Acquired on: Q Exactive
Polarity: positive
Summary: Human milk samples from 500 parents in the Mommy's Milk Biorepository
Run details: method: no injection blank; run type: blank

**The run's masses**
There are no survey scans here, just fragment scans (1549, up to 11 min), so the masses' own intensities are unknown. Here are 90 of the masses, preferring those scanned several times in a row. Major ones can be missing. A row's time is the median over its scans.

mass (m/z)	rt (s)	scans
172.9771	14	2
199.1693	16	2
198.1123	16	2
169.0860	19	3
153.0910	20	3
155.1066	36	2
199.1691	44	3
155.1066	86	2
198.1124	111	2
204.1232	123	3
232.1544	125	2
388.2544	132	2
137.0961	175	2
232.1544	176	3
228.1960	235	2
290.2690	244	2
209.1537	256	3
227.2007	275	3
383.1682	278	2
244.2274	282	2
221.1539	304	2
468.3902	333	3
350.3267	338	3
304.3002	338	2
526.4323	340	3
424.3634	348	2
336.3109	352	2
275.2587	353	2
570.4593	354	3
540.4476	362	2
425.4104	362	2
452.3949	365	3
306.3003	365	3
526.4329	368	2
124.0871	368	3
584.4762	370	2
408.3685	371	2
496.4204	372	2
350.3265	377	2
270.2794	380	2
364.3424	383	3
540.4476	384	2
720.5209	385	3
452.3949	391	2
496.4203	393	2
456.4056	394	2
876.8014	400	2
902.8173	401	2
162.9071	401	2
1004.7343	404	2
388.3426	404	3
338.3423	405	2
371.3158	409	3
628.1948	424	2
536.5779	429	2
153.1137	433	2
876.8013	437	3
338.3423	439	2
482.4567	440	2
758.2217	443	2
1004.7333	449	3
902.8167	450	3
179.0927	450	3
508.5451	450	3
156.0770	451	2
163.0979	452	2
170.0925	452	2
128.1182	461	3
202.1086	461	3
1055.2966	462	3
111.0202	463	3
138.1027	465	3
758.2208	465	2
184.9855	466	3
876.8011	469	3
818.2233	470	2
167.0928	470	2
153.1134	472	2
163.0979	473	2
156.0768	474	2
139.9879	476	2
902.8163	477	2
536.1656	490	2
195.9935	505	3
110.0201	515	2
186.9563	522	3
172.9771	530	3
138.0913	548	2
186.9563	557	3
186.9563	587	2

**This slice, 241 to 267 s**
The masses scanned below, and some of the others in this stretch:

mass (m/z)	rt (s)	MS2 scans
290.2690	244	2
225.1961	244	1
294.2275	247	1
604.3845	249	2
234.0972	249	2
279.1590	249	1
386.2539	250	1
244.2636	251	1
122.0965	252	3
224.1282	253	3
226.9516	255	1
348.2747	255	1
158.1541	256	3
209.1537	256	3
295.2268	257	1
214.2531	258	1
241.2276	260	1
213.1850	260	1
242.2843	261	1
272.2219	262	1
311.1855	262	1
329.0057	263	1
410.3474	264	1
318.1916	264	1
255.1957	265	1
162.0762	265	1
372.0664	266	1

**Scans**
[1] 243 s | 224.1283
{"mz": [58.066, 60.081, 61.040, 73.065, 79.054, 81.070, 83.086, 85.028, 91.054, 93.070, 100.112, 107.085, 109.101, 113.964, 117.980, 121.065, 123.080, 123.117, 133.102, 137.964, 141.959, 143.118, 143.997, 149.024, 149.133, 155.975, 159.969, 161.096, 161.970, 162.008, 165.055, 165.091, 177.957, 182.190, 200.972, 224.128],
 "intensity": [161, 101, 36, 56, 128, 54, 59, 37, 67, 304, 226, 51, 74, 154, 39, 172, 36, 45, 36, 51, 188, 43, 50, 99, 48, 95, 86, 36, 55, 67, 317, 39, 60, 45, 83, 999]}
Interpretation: Ion formula C12H18NO3+; adduct and structure open. (p = 1.00).
Annotated peaks:
- 58.066: C3H8N+
- 60.081: C3H10N+
- 73.065: C4H9O+
- 79.054: C6H7+
- 81.070: C6H9+
- 83.086: C6H11+
- 85.028: C4H5O2+
- 91.054: C7H7+
- 93.070: C7H9+
- 100.112: C6H14N+
- 107.085: C8H11+
- 109.101: C8H13+
- 121.065: C8H9O+
- 123.080: C8H11O+
- 123.117: C9H15+
- 133.102: C10H13+ (loss of C2H5NO3)
- 149.133: C11H17+ (loss of CHNO3)
- 161.096: C11H13O+ (loss of CH5NO2)
- 165.055: C9H9O3+ (loss of C3H9N)
- 165.091: C10H13O2+ (loss of C2H5NO)
- 224.128: C12H18NO3+ precursor

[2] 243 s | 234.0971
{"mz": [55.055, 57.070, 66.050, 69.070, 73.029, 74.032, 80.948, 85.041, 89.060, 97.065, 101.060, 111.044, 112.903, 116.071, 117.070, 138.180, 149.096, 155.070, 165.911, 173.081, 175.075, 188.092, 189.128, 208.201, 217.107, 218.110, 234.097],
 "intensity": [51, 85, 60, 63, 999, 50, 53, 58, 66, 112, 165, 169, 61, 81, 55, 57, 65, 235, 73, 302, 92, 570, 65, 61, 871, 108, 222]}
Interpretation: Ion formula C9H16NO6+; adduct and structure open. (p = 0.97).
Candidates for C9H15NO6 [M+H]+, with the chance of each:
- 2-[bis(2-formyloxyethyl)amino]ethyl formate, O=COCCN(CCOC=O)CCOC=O, p=16%
- 2-[(1-carboxy-2-methylpropyl)amino]butanedioic acid, CC(C)C(NC(CC(=O)O)C(=O)O)C(=O)O, p=4%
- 2-[[(1S)-1-carboxyethyl]amino]hexanedioic acid, CC(NC(CCCC(=O)O)C(=O)O)C(=O)O, p=3%
- none of these, p=77%
Annotated peaks:
- 55.055: C4H7+
- 57.070: C4H9+
- 69.070: C5H9+
- 73.029: C3H5O2+
- 89.060: C4H9O2+
- 97.065: C6H9O+
- 101.060: C5H9O2+
- 111.044: C6H7O2+
- 116.071: C5H10NO2+
- 155.070: C8H11O3+ (loss of CH5NO3)
- 173.081: C8H13O4+ (loss of CH3NO2)
- 188.092: C8H14NO4+ (loss of CH2O2)
- 234.097: C9H16NO6+ precursor

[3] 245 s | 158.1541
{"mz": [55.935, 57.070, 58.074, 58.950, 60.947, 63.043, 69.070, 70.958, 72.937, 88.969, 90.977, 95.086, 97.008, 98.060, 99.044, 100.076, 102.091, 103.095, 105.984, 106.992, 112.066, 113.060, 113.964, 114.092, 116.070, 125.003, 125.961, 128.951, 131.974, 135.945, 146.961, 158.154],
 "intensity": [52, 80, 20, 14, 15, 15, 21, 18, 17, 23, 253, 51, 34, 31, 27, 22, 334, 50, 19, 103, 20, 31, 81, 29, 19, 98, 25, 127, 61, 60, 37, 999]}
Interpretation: Likely formula C9H19NO ([M+H]+, ion C9H20NO+).

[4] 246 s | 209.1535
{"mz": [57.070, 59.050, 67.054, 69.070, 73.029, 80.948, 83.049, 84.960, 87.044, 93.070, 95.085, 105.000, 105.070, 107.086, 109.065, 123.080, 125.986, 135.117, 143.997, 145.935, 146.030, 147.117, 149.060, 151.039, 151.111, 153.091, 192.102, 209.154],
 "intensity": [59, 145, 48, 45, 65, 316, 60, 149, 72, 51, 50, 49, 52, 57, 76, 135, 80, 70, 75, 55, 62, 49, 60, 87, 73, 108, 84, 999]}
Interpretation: Best ion formula, uncertain: C13H21O2+. (p = 0.87).
Candidates for C13H20O2 [M+H]+, with the chance of each:
- CC(=O)C=CC12OC1(C)CCCC2(C)C, p=32%
- Carvyl propionate, C=C(C)C1CC=C(C)C(OC(=O)CC)C1, p=6%
- none of these, p=62%
Annotated peaks:
- 57.070: C4H9+
- 59.050: C3H7O+
- 67.054: C5H7+
- 69.070: C5H9+
- 73.029: C3H5O2+
- 83.049: C5H7O+
- 87.044: C4H7O2+
- 93.070: C7H9+
- 95.085: C7H11+
- 105.070: C8H9+
- 107.086: C8H11+
- 109.065: C7H9O+
- 123.080: C8H11O+ (loss of C5H10O)
- 135.117: C10H15+ (loss of C3H6O2)
- 147.117: C11H15+ (loss of C2H6O2)
- 151.111: C10H15O+ (loss of C3H6O)
- 153.091: C9H13O2+ (loss of C4H8)
- 209.154: C13H21O2+ precursor

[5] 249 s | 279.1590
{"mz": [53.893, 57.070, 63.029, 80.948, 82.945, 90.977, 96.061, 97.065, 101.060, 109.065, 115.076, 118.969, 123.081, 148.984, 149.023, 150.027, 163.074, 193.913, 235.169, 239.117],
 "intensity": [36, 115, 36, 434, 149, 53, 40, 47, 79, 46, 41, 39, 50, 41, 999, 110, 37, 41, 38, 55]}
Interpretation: Likely formula C16H22O4 ([M+H]+, ion C16H23O4+). (p = 0.93). Likely class: Benzene and substituted derivatives.
Candidates for C16H22O4 [M+H]+, with the chance of each:
- Dibutyl phthalate, CCCCOC(=O)c1ccccc1C(=O)OCCCC, p=28%
- O=C1CCC2(CC1)OOC1(O2)C2CC3CC(C2)CC1C3, p=7%
- Diisobutyl phthalate, CC(C)COC(=O)c1ccccc1C(=O)OCC(C)C, p=6%
- none of these, p=59%
Annotated peaks:
- 57.070: C4H9+
- 97.065: C6H9O+
- 101.060: C5H9O2+
- 109.065: C7H9O+
- 115.076: C6H11O2+
- 123.081: C8H11O+
- 149.023: C8H5O3+

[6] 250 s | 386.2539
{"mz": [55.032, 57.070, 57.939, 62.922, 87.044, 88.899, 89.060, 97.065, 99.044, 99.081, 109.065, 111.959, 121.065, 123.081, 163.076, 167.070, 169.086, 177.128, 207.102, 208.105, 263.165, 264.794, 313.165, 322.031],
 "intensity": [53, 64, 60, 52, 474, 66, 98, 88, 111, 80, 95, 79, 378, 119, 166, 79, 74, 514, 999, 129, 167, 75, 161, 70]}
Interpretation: Likely Cc1cc(CCC(=O)OCCOCCOCCO)cc(C(C)(C)C)c1O (C20H32O6, [M+NH4]+). (p = 0.77).
Candidates for C20H32O6 [M+NH4]+, with the chance of each:
- Cc1cc(CCC(=O)OCCOCCOCCO)cc(C(C)(C)C)c1O, p=77%
- none of these, p=23%
Annotated peaks:
- 57.070: C4H9+
- 87.044: C4H7O2+
- 89.060: C4H9O2+
- 97.065: C6H9O+
- 99.044: C5H7O2+
- 99.081: C6H11O+
- 109.065: C7H9O+
- 121.065: C8H9O+
- 123.081: C8H11O+
- 163.076: C10H11O2+
- 167.070: C9H11O3+
- 169.086: C9H13O3+
- 177.128: C12H17O+
- 207.102: C12H15O3+
- 313.165: C16H25O6+ (loss of C4H11N)

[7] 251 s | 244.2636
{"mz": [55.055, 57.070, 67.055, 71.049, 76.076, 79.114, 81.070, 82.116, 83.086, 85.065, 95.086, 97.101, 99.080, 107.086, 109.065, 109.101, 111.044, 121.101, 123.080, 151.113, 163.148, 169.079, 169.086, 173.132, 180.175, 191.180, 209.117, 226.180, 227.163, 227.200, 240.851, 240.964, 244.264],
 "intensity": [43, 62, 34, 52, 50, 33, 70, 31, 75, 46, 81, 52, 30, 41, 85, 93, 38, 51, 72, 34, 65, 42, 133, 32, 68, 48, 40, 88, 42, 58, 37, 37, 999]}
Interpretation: Ion formula C15H34NO+; adduct and structure open. A better scan would help confirm this.

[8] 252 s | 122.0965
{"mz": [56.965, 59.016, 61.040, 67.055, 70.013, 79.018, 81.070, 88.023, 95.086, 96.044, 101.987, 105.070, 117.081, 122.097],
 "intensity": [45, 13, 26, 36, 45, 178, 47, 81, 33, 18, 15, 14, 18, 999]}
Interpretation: Best ion formula, uncertain: C8H12N+. Another ion of the same compound would help confirm this.

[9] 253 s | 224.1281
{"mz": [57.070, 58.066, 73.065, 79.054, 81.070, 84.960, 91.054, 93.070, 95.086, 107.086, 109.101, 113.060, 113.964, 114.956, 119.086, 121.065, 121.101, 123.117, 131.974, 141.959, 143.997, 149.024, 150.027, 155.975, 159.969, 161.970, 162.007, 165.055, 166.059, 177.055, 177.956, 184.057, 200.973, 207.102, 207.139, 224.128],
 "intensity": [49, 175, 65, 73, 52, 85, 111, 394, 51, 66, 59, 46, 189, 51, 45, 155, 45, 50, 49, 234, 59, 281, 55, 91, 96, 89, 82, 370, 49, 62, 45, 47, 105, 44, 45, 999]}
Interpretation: Ion formula C12H18NO3+; adduct and structure open. (p = 0.93).
Annotated peaks:
- 57.070: C4H9+
- 58.066: C3H8N+
- 73.065: C4H9O+
- 79.054: C6H7+
- 81.070: C6H9+
- 91.054: C7H7+
- 93.070: C7H9+
- 95.086: C7H11+
- 107.086: C8H11+
- 109.101: C8H13+
- 113.060: C6H9O2+
- 119.086: C9H11+
- 121.065: C8H9O+
- 121.101: C9H13+
- 123.117: C9H15+
- 165.055: C9H9O3+ (loss of C3H9N)
- 207.102: C12H15O3+ (loss of NH3)
- 224.128: C12H18NO3+ precursor

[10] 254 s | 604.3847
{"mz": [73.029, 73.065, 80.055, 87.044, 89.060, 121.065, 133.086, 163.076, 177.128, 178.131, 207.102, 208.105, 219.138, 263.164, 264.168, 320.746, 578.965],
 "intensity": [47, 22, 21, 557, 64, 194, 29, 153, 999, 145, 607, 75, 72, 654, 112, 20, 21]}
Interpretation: Likely Cc1cc(CCC(=O)OCCOCCOCCOC(=O)CCc2cc(C)c(O)c(C(C)(C)C)c2)cc(C(C)(C)C)c1O (C34H50O8, [M+NH4]+). (p = 0.85).
Candidates for C34H50O8 [M+NH4]+, with the chance of each:
- Cc1cc(CCC(=O)OCCOCCOCCOC(=O)CCc2cc(C)c(O)c(C(C)(C)C)c2)cc(C(C)(C)C)c1O, p=85%
- none of these, p=15%
Annotated peaks:
- 73.029: C3H5O2+
- 87.044: C4H7O2+
- 121.065: C8H9O+
- 163.076: C10H11O2+
- 177.128: C12H17O+
- 207.102: C12H15O3+
- 219.138: C14H19O2+
- 263.164: C16H23O3+

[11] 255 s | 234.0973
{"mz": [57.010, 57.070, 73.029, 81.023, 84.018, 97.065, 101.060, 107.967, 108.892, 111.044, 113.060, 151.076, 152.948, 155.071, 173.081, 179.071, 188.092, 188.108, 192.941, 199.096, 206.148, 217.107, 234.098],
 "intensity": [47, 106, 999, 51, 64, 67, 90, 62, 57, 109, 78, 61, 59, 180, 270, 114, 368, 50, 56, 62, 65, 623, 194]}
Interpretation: Ion formula C9H16NO6+; adduct and structure open. (p = 0.97).
Candidates for C9H15NO6 [M+H]+, with the chance of each:
- 2-[bis(2-formyloxyethyl)amino]ethyl formate, O=COCCN(CCOC=O)CCOC=O, p=16%
- 2-[(1-carboxy-2-methylpropyl)amino]butanedioic acid, CC(C)C(NC(CC(=O)O)C(=O)O)C(=O)O, p=4%
- 2-[[(1S)-1-carboxyethyl]amino]hexanedioic acid, CC(NC(CCCC(=O)O)C(=O)O)C(=O)O, p=3%
- none of these, p=77%
Annotated peaks:
- 57.070: C4H9+
- 73.029: C3H5O2+
- 97.065: C6H9O+
- 101.060: C5H9O2+
- 111.044: C6H7O2+
- 113.060: C6H9O2+
- 155.071: C8H11O3+ (loss of CH5NO3)
- 173.081: C8H13O4+ (loss of CH3NO2)
- 188.092: C8H14NO4+ (loss of CH2O2)
- 234.098: C9H16NO6+ precursor

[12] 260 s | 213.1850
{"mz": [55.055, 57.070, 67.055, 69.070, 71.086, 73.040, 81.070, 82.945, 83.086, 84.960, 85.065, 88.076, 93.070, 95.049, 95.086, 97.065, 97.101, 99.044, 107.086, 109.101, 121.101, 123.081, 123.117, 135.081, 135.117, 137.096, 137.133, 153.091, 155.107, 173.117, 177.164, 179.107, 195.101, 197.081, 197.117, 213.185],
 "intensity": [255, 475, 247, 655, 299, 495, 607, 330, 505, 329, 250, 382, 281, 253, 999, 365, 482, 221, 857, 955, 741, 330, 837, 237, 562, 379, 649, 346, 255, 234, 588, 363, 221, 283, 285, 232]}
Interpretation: Likely formula C13H24O2 ([M+H]+, ion C13H25O2+). (p = 0.73).
Candidates for C13H24O2 [M+H]+, with the chance of each:
- delta-Tridecalactone, CCCCCCCCC1CCCC(=O)O1, p=15%
- none of these, p=85%
Annotated peaks:
- 55.055: C4H7+
- 57.070: C4H9+
- 67.055: C5H7+
- 69.070: C5H9+
- 71.086: C5H11+
- 81.070: C6H9+
- 83.086: C6H11+
- 85.065: C5H9O+
- 93.070: C7H9+
- 95.049: C6H7O+
- 95.086: C7H11+
- 97.065: C6H9O+
- 97.101: C7H13+
- 99.044: C5H7O2+
- 107.086: C8H11+
- 109.101: C8H13+
- 123.117: C9H15+ (loss of C4H10O2)
- 135.117: C10H15+
- 137.133: C10H17+ (loss of C3H8O2)
- 155.107: C9H15O2+ (loss of C4H10)
- 177.164: C13H21+ (loss of 2 H2O)
- 213.185: C13H25O2+ precursor

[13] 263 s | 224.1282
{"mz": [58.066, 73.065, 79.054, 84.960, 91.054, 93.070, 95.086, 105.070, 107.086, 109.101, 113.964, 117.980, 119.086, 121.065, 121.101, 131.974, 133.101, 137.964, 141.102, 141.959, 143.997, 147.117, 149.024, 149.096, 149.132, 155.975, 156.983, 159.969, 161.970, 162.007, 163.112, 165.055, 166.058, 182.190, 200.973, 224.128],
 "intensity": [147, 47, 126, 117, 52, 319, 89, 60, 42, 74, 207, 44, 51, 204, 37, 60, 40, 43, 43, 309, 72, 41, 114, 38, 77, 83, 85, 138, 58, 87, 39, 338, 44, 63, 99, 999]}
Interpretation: Ion formula C12H18NO3+; adduct and structure open. (p = 1.00).
Annotated peaks:
- 58.066: C3H8N+
- 73.065: C4H9O+
- 79.054: C6H7+
- 91.054: C7H7+
- 93.070: C7H9+
- 95.086: C7H11+
- 105.070: C8H9+
- 107.086: C8H11+
- 109.101: C8H13+
- 119.086: C9H11+
- 121.065: C8H9O+
- 121.101: C9H13+
- 133.101: C10H13+ (loss of C2H5NO3)
- 147.117: C11H15+ (loss of CH3NO3)
- 149.096: C10H13O+ (loss of C2H5NO2)
- 149.132: C11H17+ (loss of CHNO3)
- 163.112: C11H15O+ (loss of CH3NO2)
- 165.055: C9H9O3+ (loss of C3H9N)
- 224.128: C12H18NO3+ precursor

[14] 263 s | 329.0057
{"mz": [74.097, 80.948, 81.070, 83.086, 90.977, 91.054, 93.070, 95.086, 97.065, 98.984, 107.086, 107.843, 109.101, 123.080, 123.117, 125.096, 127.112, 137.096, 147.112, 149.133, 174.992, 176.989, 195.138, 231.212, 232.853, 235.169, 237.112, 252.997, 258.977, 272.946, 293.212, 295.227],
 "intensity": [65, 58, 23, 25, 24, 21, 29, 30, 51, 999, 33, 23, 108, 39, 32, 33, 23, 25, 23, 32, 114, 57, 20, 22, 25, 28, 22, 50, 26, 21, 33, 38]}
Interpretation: Low-mass fragments fit 109.101 C8H13+, 97.065 C6H9O+, 74.097 C4H12N+.

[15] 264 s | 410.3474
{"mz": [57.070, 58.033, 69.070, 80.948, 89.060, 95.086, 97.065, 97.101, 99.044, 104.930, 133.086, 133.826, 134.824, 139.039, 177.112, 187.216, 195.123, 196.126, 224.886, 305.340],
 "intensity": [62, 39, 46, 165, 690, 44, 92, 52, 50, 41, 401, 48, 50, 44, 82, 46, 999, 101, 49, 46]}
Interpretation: Likely formula C21H44O6 ([M+NH4]+, ion C21H48NO6+). (p = 0.81).
Annotated peaks:
- 57.070: C4H9+
- 69.070: C5H9+
- 95.086: C7H11+
- 97.065: C6H9O+
- 97.101: C7H13+
- 99.044: C5H7O2+
- 195.123: C8H19O5+

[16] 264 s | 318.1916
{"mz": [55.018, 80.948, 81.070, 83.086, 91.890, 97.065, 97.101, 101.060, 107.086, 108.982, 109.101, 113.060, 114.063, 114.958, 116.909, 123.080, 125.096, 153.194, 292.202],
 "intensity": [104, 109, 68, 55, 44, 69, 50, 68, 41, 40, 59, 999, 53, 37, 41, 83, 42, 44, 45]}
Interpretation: Likely formula C15H24O6 ([M+NH4]+, ion C15H28NO6+). (p = 0.86).
Candidates for C15H24O6 [M+NH4]+, with the chance of each:
- 2-[2-(2-prop-2-enoyloxypropoxy)propoxy]propyl prop-2-enoate, C=CC(=O)OCC(C)OCC(C)OCC(C)OC(=O)C=C, p=22%
- C=CC(=O)OCC(C)OCC(C)OC(C)COC(=O)C=C, p=17%
- C=CC(=O)OC(C)COCC(C)OCC(C)OC(=O)C=C, p=10%
- 3-[3-(3-prop-2-enoyloxypropoxy)propoxy]propyl prop-2-enoate, C=CC(=O)OCCCOCCCOCCCOC(=O)C=C, p=4%
- none of these, p=47%
Annotated peaks:
- 55.018: C3H3O+
- 81.070: C6H9+
- 83.086: C6H11+
- 97.065: C6H9O+
- 97.101: C7H13+
- 101.060: C5H9O2+
- 107.086: C8H11+
- 109.101: C8H13+
- 113.060: C6H9O2+
- 123.080: C8H11O+
- 125.096: C8H13O+

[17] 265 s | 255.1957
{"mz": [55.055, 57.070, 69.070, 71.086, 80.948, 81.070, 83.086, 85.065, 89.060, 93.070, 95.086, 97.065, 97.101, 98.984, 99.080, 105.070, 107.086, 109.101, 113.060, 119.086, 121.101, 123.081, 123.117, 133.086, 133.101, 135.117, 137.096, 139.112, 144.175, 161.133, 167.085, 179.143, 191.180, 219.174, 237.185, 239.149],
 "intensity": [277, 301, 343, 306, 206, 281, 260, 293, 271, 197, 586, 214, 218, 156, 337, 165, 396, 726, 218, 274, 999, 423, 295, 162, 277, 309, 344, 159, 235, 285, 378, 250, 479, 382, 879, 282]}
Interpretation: Ion formula C15H27O3+; adduct and structure open. (p = 1.00).
Annotated peaks:
- 55.055: C4H7+
- 57.070: C4H9+
- 69.070: C5H9+
- 71.086: C5H11+
- 81.070: C6H9+
- 83.086: C6H11+
- 85.065: C5H9O+
- 93.070: C7H9+
- 95.086: C7H11+
- 97.065: C6H9O+
- 97.101: C7H13+
- 99.080: C6H11O+
- 105.070: C8H9+
- 107.086: C8H11+
- 109.101: C8H13+
- 113.060: C6H9O2+
- 119.086: C9H11+
- 121.101: C9H13+
- 123.081: C8H11O+
- 123.117: C9H15+
- 133.101: C10H13+
- 135.117: C10H15+
- 137.096: C9H13O+
- 139.112: C9H15O+
- 161.133: C12H17+
- 179.143: C12H19O+ (loss of C3H8O2)
- 191.180: C14H23+ (loss of CH2O2 + H2O)
- 219.174: C15H23O+ (loss of 2 H2O)
- 237.185: C15H25O2+ (loss of H2O)

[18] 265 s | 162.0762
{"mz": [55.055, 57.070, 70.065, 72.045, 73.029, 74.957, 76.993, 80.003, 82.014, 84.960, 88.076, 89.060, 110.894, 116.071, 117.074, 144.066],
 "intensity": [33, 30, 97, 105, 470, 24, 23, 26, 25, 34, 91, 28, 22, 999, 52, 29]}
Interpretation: Likely formula C6H11NO4 ([M+H]+, ion C6H12NO4+). (p = 0.90).
Annotated peaks:
- 70.065: C4H8N+ (loss of C2H4O4)
- 72.045: C3H6NO+ (loss of C3H6O3)
- 73.029: C3H5O2+ (loss of C3H7NO2)
- 88.076: C4H10NO+ (loss of C2H2O3)
- 116.071: C5H10NO2+ (loss of CH2O2)

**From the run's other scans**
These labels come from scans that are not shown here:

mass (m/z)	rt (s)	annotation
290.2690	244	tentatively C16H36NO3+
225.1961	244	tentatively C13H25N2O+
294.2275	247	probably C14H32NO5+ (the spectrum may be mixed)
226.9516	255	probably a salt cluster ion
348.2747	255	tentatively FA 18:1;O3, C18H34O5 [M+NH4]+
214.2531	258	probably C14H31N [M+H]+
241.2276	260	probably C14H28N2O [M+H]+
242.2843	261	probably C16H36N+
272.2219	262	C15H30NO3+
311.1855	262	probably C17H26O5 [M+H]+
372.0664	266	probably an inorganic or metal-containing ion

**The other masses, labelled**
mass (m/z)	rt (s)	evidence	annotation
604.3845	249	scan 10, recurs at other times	likely Cc1cc(CCC(=O)OCCOCCOCCOC(=O)CCc2cc(C)c(O)c(C(C)(C)C)c2)cc(C(C)(C)C)c1O, C34H50O8 [M+NH4]+, usually a lab contaminant (perhaps background, or a peak's tail)
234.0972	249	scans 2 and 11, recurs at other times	C9H16NO6+ (perhaps background, or a peak's tail)
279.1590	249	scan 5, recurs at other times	probably C16H22O4 [M+H]+ (perhaps background, or a peak's tail)
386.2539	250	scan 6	likely Cc1cc(CCC(=O)OCCOCCOCCO)cc(C(C)(C)C)c1O, C20H32O6 [M+NH4]+, usually a lab contaminant
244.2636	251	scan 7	probably C15H34NO+
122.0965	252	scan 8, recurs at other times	tentatively C8H12N+ (perhaps background, or a peak's tail)
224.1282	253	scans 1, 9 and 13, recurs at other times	C12H18NO3+ (perhaps background, or a peak's tail)
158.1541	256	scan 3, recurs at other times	probably C9H19NO [M+H]+ (perhaps background, or a peak's tail)
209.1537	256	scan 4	tentatively C13H21O2+
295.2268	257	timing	probably [M+H-2H2O]+ of the molecule that gives 348.2747 (tentatively FA 18:1;O3)
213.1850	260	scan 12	probably C13H24O2 [M+H]+
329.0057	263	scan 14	unknown
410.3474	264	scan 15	probably C21H44O6 [M+NH4]+
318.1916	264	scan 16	probably C15H24O6 [M+NH4]+
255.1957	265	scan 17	C15H27O3+
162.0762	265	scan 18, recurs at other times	probably C6H11NO4 [M+H]+ (perhaps background, or a peak's tail)

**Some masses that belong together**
- At 255 s, 2 masses probably come from one molecule, tentatively FA 18:1;O3 (C18H34O5): 348.2747 [M+NH4]+ and 295.2268 [M+H-2H2O]+.